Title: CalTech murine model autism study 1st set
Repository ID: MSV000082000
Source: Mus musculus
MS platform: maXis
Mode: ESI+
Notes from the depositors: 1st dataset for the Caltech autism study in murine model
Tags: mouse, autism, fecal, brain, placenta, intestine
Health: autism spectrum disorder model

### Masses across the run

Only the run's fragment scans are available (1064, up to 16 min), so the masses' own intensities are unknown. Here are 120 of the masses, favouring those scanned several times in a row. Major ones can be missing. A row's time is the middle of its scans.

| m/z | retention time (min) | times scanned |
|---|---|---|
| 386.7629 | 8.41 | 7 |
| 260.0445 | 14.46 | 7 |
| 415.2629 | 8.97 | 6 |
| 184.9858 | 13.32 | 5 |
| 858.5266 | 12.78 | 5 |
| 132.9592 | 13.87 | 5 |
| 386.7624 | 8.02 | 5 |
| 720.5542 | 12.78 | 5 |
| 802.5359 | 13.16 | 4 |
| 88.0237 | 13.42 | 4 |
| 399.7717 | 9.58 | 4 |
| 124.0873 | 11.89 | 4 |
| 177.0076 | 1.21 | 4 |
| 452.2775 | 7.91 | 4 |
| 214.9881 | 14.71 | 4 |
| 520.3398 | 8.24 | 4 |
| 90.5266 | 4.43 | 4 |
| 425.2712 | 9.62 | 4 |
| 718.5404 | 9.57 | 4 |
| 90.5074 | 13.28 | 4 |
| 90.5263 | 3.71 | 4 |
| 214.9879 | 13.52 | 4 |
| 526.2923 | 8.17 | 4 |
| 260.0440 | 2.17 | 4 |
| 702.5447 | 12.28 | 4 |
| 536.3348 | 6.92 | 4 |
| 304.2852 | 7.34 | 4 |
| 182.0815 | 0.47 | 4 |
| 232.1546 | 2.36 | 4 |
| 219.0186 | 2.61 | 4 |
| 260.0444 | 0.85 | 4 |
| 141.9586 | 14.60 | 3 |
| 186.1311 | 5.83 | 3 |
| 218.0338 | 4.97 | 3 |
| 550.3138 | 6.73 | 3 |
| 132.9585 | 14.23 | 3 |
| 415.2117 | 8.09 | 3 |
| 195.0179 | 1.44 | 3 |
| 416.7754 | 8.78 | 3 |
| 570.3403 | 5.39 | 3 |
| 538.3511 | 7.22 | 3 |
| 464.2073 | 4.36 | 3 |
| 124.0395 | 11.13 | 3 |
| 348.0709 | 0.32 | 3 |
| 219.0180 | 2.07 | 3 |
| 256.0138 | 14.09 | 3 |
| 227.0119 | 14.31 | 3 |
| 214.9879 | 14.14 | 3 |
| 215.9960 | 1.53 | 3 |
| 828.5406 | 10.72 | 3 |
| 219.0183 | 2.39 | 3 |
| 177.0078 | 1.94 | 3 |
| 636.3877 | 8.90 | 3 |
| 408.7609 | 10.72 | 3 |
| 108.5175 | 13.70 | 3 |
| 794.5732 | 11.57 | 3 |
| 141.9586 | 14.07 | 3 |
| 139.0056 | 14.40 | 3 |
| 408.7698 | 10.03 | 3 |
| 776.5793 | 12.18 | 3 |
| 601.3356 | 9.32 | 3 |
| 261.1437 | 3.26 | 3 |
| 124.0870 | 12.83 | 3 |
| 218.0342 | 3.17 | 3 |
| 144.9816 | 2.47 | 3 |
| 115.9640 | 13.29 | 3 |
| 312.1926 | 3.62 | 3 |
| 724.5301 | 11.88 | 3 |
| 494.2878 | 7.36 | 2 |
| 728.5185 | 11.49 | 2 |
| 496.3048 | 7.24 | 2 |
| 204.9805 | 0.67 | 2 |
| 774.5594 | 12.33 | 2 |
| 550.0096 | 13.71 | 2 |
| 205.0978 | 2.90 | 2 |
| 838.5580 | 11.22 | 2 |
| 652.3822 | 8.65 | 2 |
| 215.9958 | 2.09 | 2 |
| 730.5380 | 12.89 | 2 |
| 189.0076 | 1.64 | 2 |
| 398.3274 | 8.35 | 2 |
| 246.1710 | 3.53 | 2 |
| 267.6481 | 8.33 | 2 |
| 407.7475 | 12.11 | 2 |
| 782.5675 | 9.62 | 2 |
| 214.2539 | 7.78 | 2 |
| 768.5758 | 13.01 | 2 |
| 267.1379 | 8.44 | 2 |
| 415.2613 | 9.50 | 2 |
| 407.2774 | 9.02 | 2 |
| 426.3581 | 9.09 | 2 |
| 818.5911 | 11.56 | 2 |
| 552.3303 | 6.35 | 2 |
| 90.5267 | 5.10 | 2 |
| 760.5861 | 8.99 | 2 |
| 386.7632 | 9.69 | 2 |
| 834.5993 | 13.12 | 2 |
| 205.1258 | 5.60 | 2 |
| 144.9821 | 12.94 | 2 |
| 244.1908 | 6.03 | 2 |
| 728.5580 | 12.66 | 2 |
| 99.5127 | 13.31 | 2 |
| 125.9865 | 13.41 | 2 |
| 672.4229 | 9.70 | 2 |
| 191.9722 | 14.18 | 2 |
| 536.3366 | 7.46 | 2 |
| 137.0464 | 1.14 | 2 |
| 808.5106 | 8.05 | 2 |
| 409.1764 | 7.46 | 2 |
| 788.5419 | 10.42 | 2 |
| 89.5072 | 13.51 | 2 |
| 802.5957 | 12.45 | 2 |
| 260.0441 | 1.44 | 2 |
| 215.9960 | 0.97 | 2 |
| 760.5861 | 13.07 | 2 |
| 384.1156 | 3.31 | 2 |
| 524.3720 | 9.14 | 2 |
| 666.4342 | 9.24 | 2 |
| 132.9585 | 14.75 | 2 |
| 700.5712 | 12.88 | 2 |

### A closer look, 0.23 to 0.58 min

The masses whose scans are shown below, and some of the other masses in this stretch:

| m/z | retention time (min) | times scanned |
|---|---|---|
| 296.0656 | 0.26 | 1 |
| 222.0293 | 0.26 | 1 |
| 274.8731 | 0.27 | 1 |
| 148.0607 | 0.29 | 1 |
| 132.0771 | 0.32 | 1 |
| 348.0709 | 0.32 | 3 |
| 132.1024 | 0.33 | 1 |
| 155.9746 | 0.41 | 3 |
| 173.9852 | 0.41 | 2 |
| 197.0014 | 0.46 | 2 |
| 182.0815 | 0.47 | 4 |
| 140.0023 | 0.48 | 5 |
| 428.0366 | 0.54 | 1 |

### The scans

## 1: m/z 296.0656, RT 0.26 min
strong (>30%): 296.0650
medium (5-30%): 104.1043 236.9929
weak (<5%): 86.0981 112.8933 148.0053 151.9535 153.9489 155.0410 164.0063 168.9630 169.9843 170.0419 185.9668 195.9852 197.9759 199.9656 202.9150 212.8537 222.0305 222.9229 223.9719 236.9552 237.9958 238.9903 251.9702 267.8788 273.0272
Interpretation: Tentatively Glycero-3-phosphocholine, C[N+](C)(C)CCOP(=O)([O-])OCC(O)CO (C8H20NO6P, [M+K]+). A better scan would help confirm this.
Possible structures for C8H20NO6P [M+K]+ (probability): Glycero-3-phosphocholine, C[N+](C)(C)CCOP(=O)([O-])OCC(O)CO (0.53); not listed (0.47)
Peaks: m/z 236.9929 C5H11KO6P+ (loss of C3H9N); m/z 296.0650 C8H20KNO6P+ precursor

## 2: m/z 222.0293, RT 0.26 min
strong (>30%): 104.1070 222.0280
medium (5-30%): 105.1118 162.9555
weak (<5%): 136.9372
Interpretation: Best ion formula, uncertain: C5H14KNO4P+. This ion alone may not settle the call.
Peaks: m/z 104.1070 C5H14NO+; m/z 162.9555 C2H5KO4P+ (loss of C3H9N); m/z 222.0280 C5H14KNO4P+ precursor

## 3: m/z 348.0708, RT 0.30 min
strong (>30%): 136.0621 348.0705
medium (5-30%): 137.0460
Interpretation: Likely adenosine 5'-monophosphate, Nc1ncnc2c1ncn2C1OC(COP(=O)(O)O)C(O)C1O (C10H14N5O7P, [M+H]+). Likely class: Purine nucleotides.
Possible structures for C10H14N5O7P [M+H]+ (probability): adenosine 5'-monophosphate, Nc1ncnc2c1ncn2C1OC(COP(=O)(O)O)C(O)C1O (0.81); 3'-AMP, Nc1ncnc2c1ncn2C1OC(CO)C(OP(=O)(O)O)C1O (0.03); not listed (0.16)

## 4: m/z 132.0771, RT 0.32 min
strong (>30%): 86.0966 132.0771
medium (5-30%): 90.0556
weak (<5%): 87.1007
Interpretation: Ion formula C4H10N3O2+; adduct and structure open.

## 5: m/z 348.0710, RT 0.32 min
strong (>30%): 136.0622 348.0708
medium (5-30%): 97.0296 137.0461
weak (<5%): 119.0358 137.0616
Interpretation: Likely adenosine 5'-monophosphate, Nc1ncnc2c1ncn2C1OC(COP(=O)(O)O)C(O)C1O (C10H14N5O7P, [M+H]+). Likely class: Purine nucleotides.
Possible structures for C10H14N5O7P [M+H]+ (probability): adenosine 5'-monophosphate, Nc1ncnc2c1ncn2C1OC(COP(=O)(O)O)C(O)C1O (0.77); 2'-Adenylic acid, Nc1ncnc2c1ncn2C1OC(CO)C(O)C1OP(=O)(O)O (0.04); 3'-AMP, Nc1ncnc2c1ncn2C1OC(CO)C(OP(=O)(O)O)C1O (0.03); not listed (0.16)

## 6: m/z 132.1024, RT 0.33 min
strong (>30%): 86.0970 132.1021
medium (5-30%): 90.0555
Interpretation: Tentatively Leucine, CC(C)CC(N)C(=O)O or a related isomer (C6H13NO2, [M+H]+).
Peaks: m/z 86.0970 C5H12N+ (loss of CH2O2); m/z 90.0555 C3H8NO2+ (loss of C3H6); m/z 132.1021 C6H14NO2+ precursor

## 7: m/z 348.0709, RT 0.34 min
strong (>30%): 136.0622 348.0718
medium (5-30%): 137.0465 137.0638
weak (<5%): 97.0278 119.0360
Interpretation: Likely adenosine 5'-monophosphate, Nc1ncnc2c1ncn2C1OC(COP(=O)(O)O)C(O)C1O (C10H14N5O7P, [M+H]+).
Possible structures for C10H14N5O7P [M+H]+ (probability): adenosine 5'-monophosphate, Nc1ncnc2c1ncn2C1OC(COP(=O)(O)O)C(O)C1O (0.81); 3'-AMP, Nc1ncnc2c1ncn2C1OC(CO)C(OP(=O)(O)O)C1O (0.03); not listed (0.16)

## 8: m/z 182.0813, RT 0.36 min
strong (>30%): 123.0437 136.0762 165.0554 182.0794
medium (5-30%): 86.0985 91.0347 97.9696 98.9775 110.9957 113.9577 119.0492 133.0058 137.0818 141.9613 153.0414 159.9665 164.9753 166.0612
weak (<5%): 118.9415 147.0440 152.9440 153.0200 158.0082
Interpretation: Losses from the precursor: NH3 to 165.0554, CH2O2 to 136.0762.

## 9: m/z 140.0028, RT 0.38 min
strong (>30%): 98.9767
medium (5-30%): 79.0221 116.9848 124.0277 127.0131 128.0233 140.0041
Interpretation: Likely inorganic or metal-containing ion.

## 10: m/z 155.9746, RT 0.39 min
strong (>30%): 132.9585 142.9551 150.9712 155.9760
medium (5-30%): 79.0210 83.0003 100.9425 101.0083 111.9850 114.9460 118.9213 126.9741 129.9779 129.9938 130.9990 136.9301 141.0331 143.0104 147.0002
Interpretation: Likely inorganic or metal-containing ion.

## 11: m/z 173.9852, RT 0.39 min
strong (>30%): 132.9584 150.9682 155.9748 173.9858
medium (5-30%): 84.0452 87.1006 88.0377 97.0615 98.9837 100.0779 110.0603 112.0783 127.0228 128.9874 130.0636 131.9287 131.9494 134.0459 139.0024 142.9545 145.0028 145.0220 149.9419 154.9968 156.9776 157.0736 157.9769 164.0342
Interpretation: Best ion formula, uncertain: C5H4NO4S+.

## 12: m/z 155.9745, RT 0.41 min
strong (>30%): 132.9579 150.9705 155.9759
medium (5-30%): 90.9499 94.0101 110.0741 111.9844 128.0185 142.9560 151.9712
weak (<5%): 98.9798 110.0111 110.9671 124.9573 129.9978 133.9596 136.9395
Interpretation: Likely inorganic or metal-containing ion.

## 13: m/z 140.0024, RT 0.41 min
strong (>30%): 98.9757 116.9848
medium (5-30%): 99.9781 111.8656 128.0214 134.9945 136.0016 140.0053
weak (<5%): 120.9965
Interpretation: Likely inorganic or metal-containing ion.

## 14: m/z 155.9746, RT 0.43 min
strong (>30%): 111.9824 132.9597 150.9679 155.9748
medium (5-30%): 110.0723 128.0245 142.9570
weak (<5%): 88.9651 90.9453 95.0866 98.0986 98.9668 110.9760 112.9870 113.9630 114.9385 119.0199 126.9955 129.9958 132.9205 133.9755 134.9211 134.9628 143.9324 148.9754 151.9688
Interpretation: Likely inorganic or metal-containing ion.

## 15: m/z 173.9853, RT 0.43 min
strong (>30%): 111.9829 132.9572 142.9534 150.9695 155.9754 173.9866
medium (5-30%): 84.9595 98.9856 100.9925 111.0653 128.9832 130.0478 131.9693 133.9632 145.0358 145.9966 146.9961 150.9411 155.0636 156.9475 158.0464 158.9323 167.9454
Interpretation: Likely inorganic or metal-containing ion.

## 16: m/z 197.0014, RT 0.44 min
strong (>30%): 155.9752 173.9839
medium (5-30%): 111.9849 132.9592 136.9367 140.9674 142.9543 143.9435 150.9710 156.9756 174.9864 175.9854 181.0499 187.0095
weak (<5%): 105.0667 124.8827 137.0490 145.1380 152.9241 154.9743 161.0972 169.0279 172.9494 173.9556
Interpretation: Likely inorganic or metal-containing ion.

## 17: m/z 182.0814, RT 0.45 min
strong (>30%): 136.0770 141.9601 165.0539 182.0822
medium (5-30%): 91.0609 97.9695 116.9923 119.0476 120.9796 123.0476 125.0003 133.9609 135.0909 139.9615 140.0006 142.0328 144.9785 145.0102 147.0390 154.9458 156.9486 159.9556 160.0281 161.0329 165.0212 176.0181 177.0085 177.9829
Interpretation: Losses from the precursor: NH3 to 165.0539.

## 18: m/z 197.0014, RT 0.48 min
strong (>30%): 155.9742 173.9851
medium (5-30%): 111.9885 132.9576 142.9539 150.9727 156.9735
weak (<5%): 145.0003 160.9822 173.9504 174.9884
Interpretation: Likely inorganic or metal-containing ion.

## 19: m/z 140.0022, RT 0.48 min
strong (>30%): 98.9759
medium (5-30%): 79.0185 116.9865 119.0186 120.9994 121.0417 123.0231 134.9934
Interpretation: Likely inorganic or metal-containing ion.

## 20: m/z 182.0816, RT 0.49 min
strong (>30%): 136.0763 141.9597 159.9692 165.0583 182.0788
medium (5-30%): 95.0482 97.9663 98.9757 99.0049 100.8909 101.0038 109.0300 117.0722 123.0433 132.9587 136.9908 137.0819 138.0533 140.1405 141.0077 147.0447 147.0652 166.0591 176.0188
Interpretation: Losses from the precursor: H2O + NH3 to 147.0447, CH2O2 to 136.0763.

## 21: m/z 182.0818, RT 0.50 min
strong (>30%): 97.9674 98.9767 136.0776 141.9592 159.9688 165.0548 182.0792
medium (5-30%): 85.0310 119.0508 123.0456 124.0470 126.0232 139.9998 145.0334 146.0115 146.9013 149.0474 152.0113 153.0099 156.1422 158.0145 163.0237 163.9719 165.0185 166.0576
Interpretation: Ion formula C9H12NO3+; adduct and structure open. A better scan would help confirm this. Much of the strong signal is not assigned to this ion.

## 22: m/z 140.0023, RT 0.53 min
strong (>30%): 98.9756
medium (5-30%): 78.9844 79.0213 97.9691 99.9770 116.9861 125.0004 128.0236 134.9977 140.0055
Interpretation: Likely inorganic or metal-containing ion.

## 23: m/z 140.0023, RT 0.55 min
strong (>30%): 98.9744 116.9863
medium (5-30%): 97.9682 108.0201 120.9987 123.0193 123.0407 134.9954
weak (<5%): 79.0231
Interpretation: Likely inorganic or metal-containing ion.

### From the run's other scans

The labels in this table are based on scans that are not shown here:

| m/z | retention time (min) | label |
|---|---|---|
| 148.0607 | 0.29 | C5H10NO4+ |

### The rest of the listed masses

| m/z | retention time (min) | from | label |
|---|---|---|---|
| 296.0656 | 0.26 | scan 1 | tentatively Glycero-3-phosphocholine, C8H20NO6P [M+K]+ |
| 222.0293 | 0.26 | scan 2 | tentatively C5H14KNO4P+ |
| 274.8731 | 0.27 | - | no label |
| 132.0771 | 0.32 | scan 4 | probably C4H10N3O2+ |
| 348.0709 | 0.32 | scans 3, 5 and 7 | likely adenosine 5'-monophosphate, C10H14N5O7P [M+H]+ |
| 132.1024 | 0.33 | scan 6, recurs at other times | tentatively Leucine or an isomer, C6H13NO2 [M+H]+ (perhaps background, or a peak's tail) |
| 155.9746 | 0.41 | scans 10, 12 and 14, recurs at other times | probably an inorganic or metal-containing ion (perhaps background, or a peak's tail) |
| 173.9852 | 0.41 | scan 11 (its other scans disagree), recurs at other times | tentatively C5H4NO4S+ (perhaps background, or a peak's tail) |
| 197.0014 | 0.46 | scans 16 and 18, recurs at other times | probably an inorganic or metal-containing ion (perhaps background, or a peak's tail) |
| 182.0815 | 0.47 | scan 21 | probably C9H12NO3+ (the spectrum may be mixed) |
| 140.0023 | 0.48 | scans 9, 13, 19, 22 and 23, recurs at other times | probably an inorganic or metal-containing ion (perhaps background, or a peak's tail) |
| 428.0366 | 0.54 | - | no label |